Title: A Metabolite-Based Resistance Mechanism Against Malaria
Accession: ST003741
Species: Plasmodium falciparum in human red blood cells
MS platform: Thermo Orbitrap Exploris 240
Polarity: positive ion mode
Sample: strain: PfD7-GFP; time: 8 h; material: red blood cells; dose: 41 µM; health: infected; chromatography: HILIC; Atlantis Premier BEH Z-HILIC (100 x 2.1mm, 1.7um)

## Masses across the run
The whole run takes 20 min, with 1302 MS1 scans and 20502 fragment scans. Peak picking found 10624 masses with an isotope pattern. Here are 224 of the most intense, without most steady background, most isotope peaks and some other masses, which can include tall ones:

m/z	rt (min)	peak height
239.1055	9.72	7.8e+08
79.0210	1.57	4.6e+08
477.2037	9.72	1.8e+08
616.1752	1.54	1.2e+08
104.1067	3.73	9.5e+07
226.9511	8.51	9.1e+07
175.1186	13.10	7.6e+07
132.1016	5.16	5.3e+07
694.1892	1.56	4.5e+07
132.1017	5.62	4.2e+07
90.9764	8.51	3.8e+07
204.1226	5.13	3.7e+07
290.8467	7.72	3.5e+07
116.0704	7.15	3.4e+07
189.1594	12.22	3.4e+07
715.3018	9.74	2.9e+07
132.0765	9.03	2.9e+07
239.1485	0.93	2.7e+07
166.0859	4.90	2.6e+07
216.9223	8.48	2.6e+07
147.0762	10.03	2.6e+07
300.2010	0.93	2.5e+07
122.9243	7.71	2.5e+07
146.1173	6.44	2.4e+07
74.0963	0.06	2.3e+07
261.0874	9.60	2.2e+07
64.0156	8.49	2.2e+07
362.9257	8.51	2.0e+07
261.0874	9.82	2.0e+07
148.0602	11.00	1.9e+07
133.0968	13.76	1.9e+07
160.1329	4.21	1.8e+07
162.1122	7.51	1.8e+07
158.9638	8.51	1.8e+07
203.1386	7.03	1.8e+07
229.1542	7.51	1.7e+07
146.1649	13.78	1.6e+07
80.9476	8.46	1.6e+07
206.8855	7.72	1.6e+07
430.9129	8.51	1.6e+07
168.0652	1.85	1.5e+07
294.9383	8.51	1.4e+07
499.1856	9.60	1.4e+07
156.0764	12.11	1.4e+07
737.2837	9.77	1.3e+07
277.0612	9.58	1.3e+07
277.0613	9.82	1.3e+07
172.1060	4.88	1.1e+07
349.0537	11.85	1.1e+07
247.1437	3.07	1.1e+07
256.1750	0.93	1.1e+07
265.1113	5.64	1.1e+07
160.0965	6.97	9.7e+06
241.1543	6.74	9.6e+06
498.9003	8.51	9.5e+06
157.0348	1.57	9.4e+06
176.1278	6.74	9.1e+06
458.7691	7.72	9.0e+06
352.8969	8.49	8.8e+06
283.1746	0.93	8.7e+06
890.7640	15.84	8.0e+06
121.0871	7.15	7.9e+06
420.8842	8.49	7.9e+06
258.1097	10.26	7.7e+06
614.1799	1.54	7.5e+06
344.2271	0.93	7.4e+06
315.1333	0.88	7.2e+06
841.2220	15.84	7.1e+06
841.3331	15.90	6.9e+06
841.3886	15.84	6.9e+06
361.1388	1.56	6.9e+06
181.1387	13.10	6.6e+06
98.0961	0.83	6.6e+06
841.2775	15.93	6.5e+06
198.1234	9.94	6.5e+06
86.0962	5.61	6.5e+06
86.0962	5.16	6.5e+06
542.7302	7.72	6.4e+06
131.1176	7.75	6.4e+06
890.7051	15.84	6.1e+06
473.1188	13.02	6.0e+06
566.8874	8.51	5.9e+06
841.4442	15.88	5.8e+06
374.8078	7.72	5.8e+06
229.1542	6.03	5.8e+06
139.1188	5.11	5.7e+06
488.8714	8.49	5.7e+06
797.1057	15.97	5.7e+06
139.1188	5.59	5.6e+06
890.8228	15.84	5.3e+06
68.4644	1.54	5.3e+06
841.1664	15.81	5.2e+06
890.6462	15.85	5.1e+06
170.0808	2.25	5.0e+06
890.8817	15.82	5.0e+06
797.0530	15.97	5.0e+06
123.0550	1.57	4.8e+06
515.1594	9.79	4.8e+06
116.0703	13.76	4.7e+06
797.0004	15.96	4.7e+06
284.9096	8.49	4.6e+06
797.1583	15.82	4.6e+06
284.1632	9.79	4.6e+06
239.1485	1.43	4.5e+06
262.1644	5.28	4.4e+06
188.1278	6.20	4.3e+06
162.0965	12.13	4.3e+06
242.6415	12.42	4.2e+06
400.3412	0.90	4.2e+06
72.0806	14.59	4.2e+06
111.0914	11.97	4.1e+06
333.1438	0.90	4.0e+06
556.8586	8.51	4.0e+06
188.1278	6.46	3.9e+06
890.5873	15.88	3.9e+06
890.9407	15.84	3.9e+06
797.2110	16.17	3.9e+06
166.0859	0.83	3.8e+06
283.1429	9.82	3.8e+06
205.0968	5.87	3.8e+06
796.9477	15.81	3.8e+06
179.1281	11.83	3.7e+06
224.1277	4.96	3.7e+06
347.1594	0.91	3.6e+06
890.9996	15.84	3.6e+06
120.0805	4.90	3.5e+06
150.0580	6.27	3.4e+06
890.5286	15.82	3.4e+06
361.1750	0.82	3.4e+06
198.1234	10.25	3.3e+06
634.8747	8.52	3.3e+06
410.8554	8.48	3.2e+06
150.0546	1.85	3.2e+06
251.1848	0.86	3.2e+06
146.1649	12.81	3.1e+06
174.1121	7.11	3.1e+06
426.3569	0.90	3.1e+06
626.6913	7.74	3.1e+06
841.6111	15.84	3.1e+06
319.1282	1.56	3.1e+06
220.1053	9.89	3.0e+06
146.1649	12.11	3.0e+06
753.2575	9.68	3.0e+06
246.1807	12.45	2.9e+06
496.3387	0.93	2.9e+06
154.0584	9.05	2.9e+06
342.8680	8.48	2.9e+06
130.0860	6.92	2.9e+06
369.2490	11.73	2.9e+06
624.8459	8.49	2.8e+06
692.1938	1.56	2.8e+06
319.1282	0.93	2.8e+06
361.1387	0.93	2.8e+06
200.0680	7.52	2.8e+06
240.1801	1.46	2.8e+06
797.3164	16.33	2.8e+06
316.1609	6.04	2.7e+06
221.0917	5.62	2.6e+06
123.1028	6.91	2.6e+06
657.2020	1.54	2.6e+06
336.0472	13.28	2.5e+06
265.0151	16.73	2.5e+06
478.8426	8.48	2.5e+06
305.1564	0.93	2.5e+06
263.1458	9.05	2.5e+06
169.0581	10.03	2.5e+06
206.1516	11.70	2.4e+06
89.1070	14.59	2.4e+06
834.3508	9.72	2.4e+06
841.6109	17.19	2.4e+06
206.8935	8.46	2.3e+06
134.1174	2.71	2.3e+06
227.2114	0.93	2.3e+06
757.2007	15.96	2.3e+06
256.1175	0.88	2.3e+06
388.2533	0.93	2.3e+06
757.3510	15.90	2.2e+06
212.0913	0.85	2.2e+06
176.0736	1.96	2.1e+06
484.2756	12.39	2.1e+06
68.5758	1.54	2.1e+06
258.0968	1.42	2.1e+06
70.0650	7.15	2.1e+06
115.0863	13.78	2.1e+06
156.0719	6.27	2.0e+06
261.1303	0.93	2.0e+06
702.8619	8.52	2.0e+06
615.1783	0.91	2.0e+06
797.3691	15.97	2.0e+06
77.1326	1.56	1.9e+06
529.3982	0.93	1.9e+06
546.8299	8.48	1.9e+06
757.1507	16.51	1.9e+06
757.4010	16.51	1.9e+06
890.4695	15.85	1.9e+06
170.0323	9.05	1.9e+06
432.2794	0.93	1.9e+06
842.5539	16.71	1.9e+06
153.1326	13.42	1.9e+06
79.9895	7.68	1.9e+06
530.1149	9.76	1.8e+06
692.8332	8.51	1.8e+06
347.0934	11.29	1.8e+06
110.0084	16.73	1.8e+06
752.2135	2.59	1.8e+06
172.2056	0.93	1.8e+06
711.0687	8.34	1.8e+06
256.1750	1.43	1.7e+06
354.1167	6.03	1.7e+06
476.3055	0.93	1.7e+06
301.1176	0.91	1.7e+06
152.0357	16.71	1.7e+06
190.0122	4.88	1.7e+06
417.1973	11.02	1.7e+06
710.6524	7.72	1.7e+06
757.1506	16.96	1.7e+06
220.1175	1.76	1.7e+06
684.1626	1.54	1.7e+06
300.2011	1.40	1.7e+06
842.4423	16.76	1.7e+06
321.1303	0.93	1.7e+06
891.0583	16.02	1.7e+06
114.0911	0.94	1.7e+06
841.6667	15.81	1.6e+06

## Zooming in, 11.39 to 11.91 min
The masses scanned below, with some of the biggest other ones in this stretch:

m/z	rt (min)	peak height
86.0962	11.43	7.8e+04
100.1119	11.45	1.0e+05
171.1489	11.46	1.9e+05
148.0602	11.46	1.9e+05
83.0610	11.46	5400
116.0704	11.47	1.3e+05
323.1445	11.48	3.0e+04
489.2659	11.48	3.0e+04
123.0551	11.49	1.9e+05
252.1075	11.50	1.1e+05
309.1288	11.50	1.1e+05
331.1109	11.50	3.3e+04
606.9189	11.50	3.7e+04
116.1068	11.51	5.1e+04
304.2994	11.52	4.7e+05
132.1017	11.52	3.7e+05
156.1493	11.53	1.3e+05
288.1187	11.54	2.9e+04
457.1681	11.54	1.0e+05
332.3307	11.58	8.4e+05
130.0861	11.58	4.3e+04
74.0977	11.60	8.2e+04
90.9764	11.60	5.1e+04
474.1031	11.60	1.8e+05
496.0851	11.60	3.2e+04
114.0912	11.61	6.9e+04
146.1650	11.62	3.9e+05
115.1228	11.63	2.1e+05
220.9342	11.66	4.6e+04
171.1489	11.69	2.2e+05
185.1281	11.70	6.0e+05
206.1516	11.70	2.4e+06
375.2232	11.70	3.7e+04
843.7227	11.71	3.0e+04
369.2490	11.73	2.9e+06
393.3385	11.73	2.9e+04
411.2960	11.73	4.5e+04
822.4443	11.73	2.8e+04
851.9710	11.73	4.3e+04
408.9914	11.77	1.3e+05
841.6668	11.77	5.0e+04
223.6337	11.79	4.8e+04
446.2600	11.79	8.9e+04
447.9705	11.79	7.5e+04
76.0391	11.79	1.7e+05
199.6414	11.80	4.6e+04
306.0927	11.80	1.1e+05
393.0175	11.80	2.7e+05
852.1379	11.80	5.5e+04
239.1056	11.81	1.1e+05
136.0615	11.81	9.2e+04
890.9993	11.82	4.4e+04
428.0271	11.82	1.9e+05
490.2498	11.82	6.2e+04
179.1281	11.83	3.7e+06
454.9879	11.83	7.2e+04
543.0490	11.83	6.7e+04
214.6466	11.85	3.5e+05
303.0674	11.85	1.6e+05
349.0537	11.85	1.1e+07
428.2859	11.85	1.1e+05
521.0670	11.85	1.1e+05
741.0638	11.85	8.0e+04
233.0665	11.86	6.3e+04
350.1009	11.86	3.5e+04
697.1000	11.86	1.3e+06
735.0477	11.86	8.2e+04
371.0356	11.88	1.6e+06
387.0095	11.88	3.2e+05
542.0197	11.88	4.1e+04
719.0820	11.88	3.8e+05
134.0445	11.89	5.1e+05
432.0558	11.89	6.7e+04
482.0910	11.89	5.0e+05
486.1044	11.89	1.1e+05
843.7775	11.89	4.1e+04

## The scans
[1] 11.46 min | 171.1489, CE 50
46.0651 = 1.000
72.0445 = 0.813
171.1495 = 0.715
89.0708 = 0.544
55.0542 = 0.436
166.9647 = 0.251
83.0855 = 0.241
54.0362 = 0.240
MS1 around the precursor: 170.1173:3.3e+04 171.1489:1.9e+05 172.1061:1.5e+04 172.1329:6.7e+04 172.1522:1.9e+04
C9H18N2O, seen as [M+H]+; assigned to 3-Cyclohexyl-1,1-dimethylurea, CN(C)C(=O)NC1CCCCC1. (p = 0.91). Class: Organic carbonic acids and derivatives.
Annotated peaks: 171.1495 precursor | 89.0708 C3H9N2O+ (loss of C6H10) | 83.0855 C6H11+ (loss of C3H8N2O) | 72.0445 C3H6NO+ (loss of C6H13N) | 55.0542 C4H7+ | 46.0651 C2H8N+
Chance of each structure for C9H18N2O [M+H]+: 3-Cyclohexyl-1,1-dimethylurea, CN(C)C(=O)NC1CCCCC1 91% | something else 9%

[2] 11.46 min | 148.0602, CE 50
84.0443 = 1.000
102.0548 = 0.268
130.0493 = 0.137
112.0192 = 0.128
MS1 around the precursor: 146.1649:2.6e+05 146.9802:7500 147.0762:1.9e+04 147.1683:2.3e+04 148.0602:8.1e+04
C5H9NO4, seen as [M+H]+; assigned to glutamic acid, NC(CCC(=O)O)C(=O)O. (p = 0.92).
Annotated peaks: 130.0493 C5H8NO3+ (loss of H2O) | 102.0548 C4H8NO2+ (loss of CH2O2) | 84.0443 C4H6NO+ (loss of CH2O2 + H2O)
Chance of each structure for C5H9NO4 [M+H]+: glutamic acid, NC(CCC(=O)O)C(=O)O 92% | something else 8%

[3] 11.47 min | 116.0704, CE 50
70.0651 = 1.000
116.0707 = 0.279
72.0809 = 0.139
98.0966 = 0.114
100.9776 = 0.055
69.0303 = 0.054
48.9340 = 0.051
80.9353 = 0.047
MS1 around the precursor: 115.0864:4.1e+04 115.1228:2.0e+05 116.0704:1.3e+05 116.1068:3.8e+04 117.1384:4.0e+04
C5H9NO2, seen as [M+H]+; assigned to Proline, O=C(O)C1CCCN1. (p = 0.94). Class: Carboxylic acids and derivatives.
Annotated peaks: 116.0707 precursor | 72.0809 C4H10N+ (loss of CO2) | 70.0651 C4H8N+ pyrrolinium (proline/pyrrolidine immonium)
Chance of each structure for C5H9NO2 [M+H]+: Proline, O=C(O)C1CCCN1 94% | something else 6%

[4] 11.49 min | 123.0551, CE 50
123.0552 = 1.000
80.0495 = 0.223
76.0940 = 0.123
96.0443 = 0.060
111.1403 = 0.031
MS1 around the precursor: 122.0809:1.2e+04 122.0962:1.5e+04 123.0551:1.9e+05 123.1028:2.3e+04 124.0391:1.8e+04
Ion C6H7N2O+, likely [M+H]+ of C6H6N2O; structure open. (p = 0.98).
Annotated peaks: 123.0552 precursor | 96.0443 C5H6NO+ (loss of HCN) | 80.0495 C5H6N+ (loss of HNCO)

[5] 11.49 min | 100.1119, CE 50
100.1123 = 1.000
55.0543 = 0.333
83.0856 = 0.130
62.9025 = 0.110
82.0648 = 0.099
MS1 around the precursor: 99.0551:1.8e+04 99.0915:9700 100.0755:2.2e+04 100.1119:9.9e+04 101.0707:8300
Composition C6H14N+; not identified further. (p = 1.00).
Annotated peaks: 100.1123 precursor | 83.0856 C6H11+ (loss of NH3) | 55.0543 C4H7+ (loss of C2H7N)

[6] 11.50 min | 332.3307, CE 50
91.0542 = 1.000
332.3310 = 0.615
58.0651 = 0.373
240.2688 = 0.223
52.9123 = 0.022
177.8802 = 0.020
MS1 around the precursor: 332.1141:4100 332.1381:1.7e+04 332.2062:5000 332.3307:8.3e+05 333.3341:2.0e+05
Composition C23H42N+; not identified further. (p = 1.00). Class: Benzene and substituted derivatives.
Annotated peaks: 332.3310 precursor | 240.2688 C16H34N+ (loss of C7H8) | 91.0542 C7H7+ | 58.0651 C3H8N+

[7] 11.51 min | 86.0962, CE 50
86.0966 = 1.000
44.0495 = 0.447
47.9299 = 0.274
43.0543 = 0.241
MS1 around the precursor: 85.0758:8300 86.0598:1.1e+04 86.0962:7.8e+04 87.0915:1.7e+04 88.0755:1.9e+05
Composition C5H12N+; not identified further. May be an in-source fragment. (p = 1.00).
Annotated peaks: 86.0966 precursor | 44.0495 C2H6N+ (loss of C3H6) | 43.0543 C3H7+ (loss of C2H5N)

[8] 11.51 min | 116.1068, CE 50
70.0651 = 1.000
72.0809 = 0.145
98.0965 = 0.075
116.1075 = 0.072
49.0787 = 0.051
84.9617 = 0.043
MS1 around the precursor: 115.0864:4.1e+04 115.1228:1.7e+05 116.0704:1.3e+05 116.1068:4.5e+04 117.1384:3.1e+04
Composition C6H14NO+; not identified further. (p = 1.00).
Annotated peaks: 116.1075 precursor | 98.0965 C6H12N+ (loss of H2O) | 72.0809 C4H10N+ (loss of C2H4O) | 70.0651 C4H8N+ (loss of C2H6O)

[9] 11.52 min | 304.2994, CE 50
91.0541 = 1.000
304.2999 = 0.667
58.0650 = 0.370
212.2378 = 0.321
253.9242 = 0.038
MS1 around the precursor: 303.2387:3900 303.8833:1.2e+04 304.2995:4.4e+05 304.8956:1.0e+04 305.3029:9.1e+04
[M]+ of C21H38N: Benzododecinium, CCCCCCCCCCCC[N+](C)(C)Cc1ccccc1, or an isomer much like it. (p = 0.97). Class: Benzene and substituted derivatives.
Annotated peaks: 304.2999 precursor | 212.2378 C14H30N+ (loss of C7H8) | 91.0541 C7H7+ | 58.0650 C3H8N+

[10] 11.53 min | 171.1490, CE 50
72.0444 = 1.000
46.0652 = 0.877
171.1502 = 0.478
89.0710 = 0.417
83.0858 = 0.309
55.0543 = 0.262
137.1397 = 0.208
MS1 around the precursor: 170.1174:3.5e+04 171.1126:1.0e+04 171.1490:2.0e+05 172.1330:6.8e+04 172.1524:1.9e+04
C9H18N2O, seen as [M+H]+; assigned to 3-Cyclohexyl-1,1-dimethylurea, CN(C)C(=O)NC1CCCCC1. (p = 0.92). Class: Organic carbonic acids and derivatives.
Annotated peaks: 171.1502 precursor | 89.0710 C3H9N2O+ (loss of C6H10) | 83.0858 C6H11+ (loss of C3H8N2O) | 72.0444 C3H6NO+ (loss of C6H13N) | 55.0543 C4H7+ | 46.0652 C2H8N+
Chance of each structure for C9H18N2O [M+H]+: 3-Cyclohexyl-1,1-dimethylurea, CN(C)C(=O)NC1CCCCC1 92% | something else 8%

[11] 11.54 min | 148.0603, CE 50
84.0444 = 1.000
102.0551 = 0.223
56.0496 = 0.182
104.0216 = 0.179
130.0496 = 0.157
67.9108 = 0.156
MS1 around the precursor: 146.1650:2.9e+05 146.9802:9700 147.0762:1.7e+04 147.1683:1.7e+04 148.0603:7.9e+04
C5H9NO4, seen as [M+H]+; assigned to glutamic acid, NC(CCC(=O)O)C(=O)O. (p = 0.91). Class: Carboxylic acids and derivatives.
Annotated peaks: 130.0496 C5H8NO3+ (loss of H2O) | 102.0551 C4H8NO2+ (loss of CH2O2) | 84.0444 C4H6NO+ (loss of CH2O2 + H2O) | 56.0496 C3H6N+ (loss of C2H4O4)
Chance of each structure for C5H9NO4 [M+H]+: glutamic acid, NC(CCC(=O)O)C(=O)O 91% | something else 9%

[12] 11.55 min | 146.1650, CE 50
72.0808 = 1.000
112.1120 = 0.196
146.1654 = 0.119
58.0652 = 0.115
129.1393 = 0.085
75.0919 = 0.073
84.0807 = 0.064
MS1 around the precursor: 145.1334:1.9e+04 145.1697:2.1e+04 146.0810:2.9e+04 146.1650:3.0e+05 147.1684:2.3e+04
Putatively spermidine (C7H19N3, [M+H]+): NCCCCNCCCN Isomers are not excluded.
Annotated peaks: 146.1654 precursor | 129.1393 C7H17N2+ (loss of NH3) | 75.0919 C3H11N2+ (loss of C4H9N) | 72.0808 C4H10N+ (loss of C3H10N2) | 58.0652 C3H8N+ (loss of C4H12N2)

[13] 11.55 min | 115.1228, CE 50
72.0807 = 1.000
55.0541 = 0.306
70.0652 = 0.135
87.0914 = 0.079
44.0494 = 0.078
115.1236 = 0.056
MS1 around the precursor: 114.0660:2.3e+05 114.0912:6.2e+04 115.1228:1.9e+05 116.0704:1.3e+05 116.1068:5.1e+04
Ion C6H15N2+, likely [M+H]+ of C6H14N2; structure open. (p = 0.74).
Annotated peaks: 115.1236 precursor | 87.0914 C4H11N2+ (loss of C2H4) | 72.0807 C4H10N+ (loss of C2H5N) | 70.0652 C4H8N+ (loss of C2H7N) | 55.0541 C4H7+ (loss of C2H8N2) | 44.0494 C2H6N+ (loss of C4H9N)
Chance of each structure for C6H14N2 [M+H]+: 2,4,5-trimethylimidazolidine, CC1NC(C)C(C)N1 5% | 2-methyl-1,3-diazepane, CC1NCCCCN1 4% | N'-ethenylbutane-1,4-diamine, C=CNCCCCN 4% | 2-(aziridin-1-yl)-2-methylpropan-1-amine, CC(C)(CN)N1CC1 3% | something else 84%

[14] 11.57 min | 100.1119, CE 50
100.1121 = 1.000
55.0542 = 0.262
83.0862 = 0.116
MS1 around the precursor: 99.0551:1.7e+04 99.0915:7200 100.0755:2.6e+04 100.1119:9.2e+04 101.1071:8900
Composition C6H14N+; not identified further. (p = 1.00).
Annotated peaks: 100.1121 precursor | 83.0862 C6H11+ (loss of NH3) | 55.0542 C4H7+ (loss of C2H7N)

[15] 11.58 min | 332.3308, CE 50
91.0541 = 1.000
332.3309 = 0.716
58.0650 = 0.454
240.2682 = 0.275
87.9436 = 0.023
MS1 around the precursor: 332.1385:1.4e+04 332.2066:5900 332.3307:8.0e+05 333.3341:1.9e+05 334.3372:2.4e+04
[M]+ of C23H42N: Benzyl-dimethyl-tetradecylammonium, CCCCCCCCCCCCCC[N+](C)(C)Cc1ccccc1, or an isomer much like it. (p = 0.97). Class: Benzene and substituted derivatives.
Annotated peaks: 332.3309 precursor | 240.2682 C16H34N+ (loss of C7H8) | 91.0541 C7H7+ | 58.0650 C3H8N+

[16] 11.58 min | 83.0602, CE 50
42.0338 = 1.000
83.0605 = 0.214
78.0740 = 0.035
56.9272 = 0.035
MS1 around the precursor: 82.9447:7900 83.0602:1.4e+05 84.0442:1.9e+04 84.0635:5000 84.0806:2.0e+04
Composition C4H7N2+; not identified further. (p = 0.99).
Annotated peaks: 83.0605 precursor | 42.0338 C2H4N+ (loss of C2H3N)

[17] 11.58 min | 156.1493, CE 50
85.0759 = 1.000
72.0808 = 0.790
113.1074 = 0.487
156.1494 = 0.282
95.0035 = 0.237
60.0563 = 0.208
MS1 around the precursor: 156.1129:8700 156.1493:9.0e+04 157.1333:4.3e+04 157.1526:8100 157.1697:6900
Composition C8H18N3+; not identified further. (p = 0.97).
Annotated peaks: 156.1494 precursor | 113.1074 C6H13N2+ (loss of C2H5N) | 85.0759 C4H9N2+ (loss of C4H9N) | 72.0808 C4H10N+ (loss of C4H8N2)

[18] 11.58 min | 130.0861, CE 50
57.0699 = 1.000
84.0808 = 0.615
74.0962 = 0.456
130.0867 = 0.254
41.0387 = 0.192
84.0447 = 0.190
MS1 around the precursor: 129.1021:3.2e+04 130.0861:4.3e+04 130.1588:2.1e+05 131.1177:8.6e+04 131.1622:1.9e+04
Ion C6H12NO2+, likely [M+H]+ of C6H11NO2; structure open. (p = 0.92).
Annotated peaks: 130.0867 precursor | 84.0808 C5H10N+ (loss of CH2O2) | 84.0447 C4H6NO+ (loss of C2H6O) | 74.0962 C4H12N+ (loss of C2O2) | 57.0699 C4H9+ (loss of C2H3NO2) | 41.0387 C3H5+ (loss of C3H7NO2)
Chance of each structure for C6H11NO2 [M+H]+: Pipecolic acid, O=C(O)C1CCCCN1 20% | cycloleucine, NC1(C(=O)O)CCCC1 4% | 2-imino-3-methylpentanoic acid, CCC(C)C(=N)C(=O)O 4% | N-(2-methylpropyl)-2-oxoacetamide, CC(C)CNC(=O)C=O 3% | something else 69%

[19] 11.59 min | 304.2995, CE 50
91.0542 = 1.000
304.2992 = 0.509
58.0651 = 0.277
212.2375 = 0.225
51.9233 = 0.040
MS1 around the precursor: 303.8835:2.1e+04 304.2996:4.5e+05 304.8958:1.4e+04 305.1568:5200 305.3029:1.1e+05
[M]+ of C21H38N: Benzododecinium, CCCCCCCCCCCC[N+](C)(C)Cc1ccccc1, or an isomer much like it. (p = 0.97). Class: Benzene and substituted derivatives.
Annotated peaks: 304.2992 precursor | 212.2375 C14H30N+ (loss of C7H8) | 91.0542 C7H7+ | 58.0651 C3H8N+

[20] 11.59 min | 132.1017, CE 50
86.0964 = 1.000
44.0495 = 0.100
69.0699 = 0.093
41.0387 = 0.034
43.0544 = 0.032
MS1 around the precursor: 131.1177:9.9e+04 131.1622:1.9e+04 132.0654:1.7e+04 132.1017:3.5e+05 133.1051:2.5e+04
Level 3: C6H13NO2 | [M+H]+ | Leucine or isomer | CC(C)CC(N)C(=O)O Ambiguous: Norleucine (CCCCC(N)C(=O)O) fits too. Class: Organic acids and derivatives / Carboxylic acids and derivatives.
Annotated peaks: 86.0964 C5H12N+ (loss of CH2O2) | 69.0699 C5H9+ (loss of CH5NO2) | 44.0495 C2H6N+ (loss of C4H8O2) | 43.0544 C3H7+ (loss of C3H7NO2) | 41.0387 C3H5+ (loss of C3H9NO2)

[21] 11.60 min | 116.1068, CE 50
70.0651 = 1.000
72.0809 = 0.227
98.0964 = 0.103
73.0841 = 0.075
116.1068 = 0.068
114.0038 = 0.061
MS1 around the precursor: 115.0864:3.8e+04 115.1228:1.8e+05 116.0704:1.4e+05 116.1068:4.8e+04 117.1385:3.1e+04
Composition C6H14NO+; not identified further. (p = 1.00).
Annotated peaks: 116.1068 precursor | 98.0964 C6H12N+ (loss of H2O) | 72.0809 C4H10N+ (loss of C2H4O) | 70.0651 C4H8N+ (loss of C2H6O)

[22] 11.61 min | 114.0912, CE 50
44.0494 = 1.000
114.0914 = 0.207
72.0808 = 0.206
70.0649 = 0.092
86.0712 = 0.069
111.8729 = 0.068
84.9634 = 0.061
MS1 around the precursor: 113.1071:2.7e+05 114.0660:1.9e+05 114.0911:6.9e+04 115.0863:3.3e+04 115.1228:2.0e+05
Composition C6H12NO+; not identified further. (p = 0.97).
Annotated peaks: 114.0914 precursor | 72.0808 C4H10N+ (loss of C2H2O) | 70.0649 C4H8N+ (loss of C2H4O) | 44.0494 C2H6N+ (loss of C4H6O)

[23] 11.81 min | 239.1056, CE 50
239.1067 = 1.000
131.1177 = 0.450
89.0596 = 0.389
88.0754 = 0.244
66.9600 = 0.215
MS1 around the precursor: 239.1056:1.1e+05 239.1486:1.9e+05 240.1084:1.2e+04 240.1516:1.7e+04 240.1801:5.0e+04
Likely 4-(2-Hydroxyethyl)-1-piperazineethanesulfonic acid, O=S(=O)(O)CCN1CCN(CCO)CC1 (C8H18N2O4S, [M+H]+). (p = 0.87) The spectrum may be mixed.
Annotated peaks: 239.1067 precursor | 131.1177 C6H15N2O+ | 89.0596 C4H9O2+ | 88.0754 C4H10NO+
Chance of each structure for C8H18N2O4S [M+H]+: 4-(2-Hydroxyethyl)-1-piperazineethanesulfonic acid, O=S(=O)(O)CCN1CCN(CCO)CC1 87% | something else 13%

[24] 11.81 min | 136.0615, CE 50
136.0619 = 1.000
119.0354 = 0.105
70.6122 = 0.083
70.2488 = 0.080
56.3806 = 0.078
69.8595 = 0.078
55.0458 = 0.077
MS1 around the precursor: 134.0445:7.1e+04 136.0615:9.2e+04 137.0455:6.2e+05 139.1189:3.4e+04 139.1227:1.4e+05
Composition C5H6N5+; not identified further. A better scan would help confirm this.

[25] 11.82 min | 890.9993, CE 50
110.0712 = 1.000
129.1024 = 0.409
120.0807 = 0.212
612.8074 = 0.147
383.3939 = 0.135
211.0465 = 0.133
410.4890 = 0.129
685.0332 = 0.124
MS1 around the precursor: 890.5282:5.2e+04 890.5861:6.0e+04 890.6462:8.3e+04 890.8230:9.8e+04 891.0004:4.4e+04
Small ions: 129.1024 C6H13N2O+, 120.0807 C8H10N+, 110.0712 C5H8N3+. The spectrum may be mixed.

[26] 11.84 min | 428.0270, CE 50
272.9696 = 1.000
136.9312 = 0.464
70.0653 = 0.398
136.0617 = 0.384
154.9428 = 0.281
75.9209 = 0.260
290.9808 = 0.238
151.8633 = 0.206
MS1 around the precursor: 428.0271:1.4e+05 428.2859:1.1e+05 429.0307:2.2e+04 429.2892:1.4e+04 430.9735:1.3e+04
Reads as inorganic or metal-containing ion. A better scan would help confirm this. (p = 0.78)

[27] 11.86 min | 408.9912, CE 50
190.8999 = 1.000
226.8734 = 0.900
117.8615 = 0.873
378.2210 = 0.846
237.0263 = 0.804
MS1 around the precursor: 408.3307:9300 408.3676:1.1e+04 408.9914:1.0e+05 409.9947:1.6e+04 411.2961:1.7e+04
Composition C10H12KN4NaO8P+; not identified further. Another ion of the same compound would help confirm this. Much of the strong signal is not assigned to this ion.

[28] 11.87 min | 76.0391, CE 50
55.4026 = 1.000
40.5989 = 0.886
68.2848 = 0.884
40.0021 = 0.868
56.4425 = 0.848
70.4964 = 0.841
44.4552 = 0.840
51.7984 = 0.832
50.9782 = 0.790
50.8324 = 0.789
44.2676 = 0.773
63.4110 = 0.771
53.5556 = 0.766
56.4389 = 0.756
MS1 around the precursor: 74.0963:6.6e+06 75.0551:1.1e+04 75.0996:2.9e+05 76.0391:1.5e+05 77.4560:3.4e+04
Tentative composition C2H6NO2+. Much of the strong signal is not assigned to this ion.

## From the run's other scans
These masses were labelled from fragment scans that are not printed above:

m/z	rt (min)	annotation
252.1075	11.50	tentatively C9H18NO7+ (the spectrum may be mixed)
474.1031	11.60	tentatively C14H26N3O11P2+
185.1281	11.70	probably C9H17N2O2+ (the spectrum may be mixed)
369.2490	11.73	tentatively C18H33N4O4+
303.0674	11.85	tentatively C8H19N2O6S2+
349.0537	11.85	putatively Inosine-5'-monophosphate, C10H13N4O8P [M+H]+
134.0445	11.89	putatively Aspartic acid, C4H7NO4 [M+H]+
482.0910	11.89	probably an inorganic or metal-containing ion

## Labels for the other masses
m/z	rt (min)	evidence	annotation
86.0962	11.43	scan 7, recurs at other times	C5H12N+ (perhaps background, or a peak's tail)
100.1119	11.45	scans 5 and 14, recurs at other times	C6H14N+ (perhaps background, or a peak's tail)
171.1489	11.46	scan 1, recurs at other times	3-Cyclohexyl-1,1-dimethylurea, C9H18N2O [M+H]+ (perhaps background, or a peak's tail)
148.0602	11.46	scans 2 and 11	glutamic acid, C5H9NO4 [M+H]+
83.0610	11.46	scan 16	C4H7N2+
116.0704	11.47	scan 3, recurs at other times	Proline, C5H9NO2 [M+H]+ (perhaps background, or a peak's tail)
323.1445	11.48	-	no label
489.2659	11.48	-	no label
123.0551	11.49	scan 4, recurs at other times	probably C6H6N2O [M+H]+ (perhaps background, or a peak's tail)
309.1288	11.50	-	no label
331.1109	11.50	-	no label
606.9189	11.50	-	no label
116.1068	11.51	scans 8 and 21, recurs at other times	C6H14NO+ (perhaps background, or a peak's tail)
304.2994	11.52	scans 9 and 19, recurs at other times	Benzododecinium or an isomer, C21H38N [M]+, usually a lab contaminant (perhaps background, or a peak's tail)
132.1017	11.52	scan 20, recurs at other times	tentatively Leucine or an isomer, C6H13NO2 [M+H]+ (perhaps background, or a peak's tail)
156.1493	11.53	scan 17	C8H18N3+
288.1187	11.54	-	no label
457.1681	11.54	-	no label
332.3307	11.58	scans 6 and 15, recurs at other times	Benzyl-dimethyl-tetradecylammonium or an isomer, C23H42N [M]+, usually a lab contaminant (perhaps background, or a peak's tail)
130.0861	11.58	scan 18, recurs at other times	probably C6H11NO2 [M+H]+ (perhaps background, or a peak's tail)
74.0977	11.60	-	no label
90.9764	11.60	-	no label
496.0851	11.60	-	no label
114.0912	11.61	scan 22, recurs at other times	C6H12NO+ (perhaps background, or a peak's tail)
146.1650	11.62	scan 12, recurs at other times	putatively spermidine, C7H19N3 [M+H]+ (perhaps background, or a peak's tail)
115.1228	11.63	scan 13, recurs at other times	probably C6H14N2 [M+H]+ (perhaps background, or a peak's tail)
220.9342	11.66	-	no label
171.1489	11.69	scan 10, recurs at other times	3-Cyclohexyl-1,1-dimethylurea, C9H18N2O [M+H]+ (perhaps background, or a peak's tail)
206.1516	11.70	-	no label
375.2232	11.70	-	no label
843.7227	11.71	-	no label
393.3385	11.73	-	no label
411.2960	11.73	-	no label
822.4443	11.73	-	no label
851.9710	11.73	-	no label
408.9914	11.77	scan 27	probably C10H12KN4NaO8P+ (the spectrum may be mixed)
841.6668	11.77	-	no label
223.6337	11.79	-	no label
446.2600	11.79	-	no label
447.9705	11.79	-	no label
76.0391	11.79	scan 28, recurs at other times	tentatively C2H6NO2+ (the spectrum may be mixed) (perhaps background, or a peak's tail)
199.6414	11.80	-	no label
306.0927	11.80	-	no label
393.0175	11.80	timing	probably [M+2Na-H]+ of the molecule that gives 349.0537 (putatively Inosine-5'-monophosphate)
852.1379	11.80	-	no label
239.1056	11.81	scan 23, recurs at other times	likely 4-(2-Hydroxyethyl)-1-piperazineethanesulfonic acid, C8H18N2O4S [M+H]+ (the spectrum may be mixed), usually a lab contaminant (perhaps background, or a peak's tail)
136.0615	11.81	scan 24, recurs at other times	probably C5H6N5+ (perhaps background, or a peak's tail)
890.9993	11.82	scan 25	no label
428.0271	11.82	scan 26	probably an inorganic or metal-containing ion
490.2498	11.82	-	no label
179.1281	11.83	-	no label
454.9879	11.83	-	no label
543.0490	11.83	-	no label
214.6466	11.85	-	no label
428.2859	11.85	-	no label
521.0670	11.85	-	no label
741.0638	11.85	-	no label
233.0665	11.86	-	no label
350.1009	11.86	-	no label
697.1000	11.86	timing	probably [2M+H]+ of the molecule that gives 349.0537 (putatively Inosine-5'-monophosphate)
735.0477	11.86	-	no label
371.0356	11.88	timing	probably [M+Na]+ of the molecule that gives 349.0537 (putatively Inosine-5'-monophosphate)
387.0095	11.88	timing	probably [M+K]+ of the molecule that gives 349.0537 (putatively Inosine-5'-monophosphate)
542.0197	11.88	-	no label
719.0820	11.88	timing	probably [2M+Na]+ of the molecule that gives 349.0537 (putatively Inosine-5'-monophosphate)
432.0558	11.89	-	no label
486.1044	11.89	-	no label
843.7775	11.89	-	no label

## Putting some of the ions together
- At 11.85 min, 6 masses probably come from one molecule, putatively Inosine-5'-monophosphate (C10H13N4O8P): 349.0537 [M+H]+, 371.0356 [M+Na]+, 387.0095 [M+K]+, 393.0175 [M+2Na-H]+, 697.1000 [2M+H]+ and 719.0820 [2M+Na]+.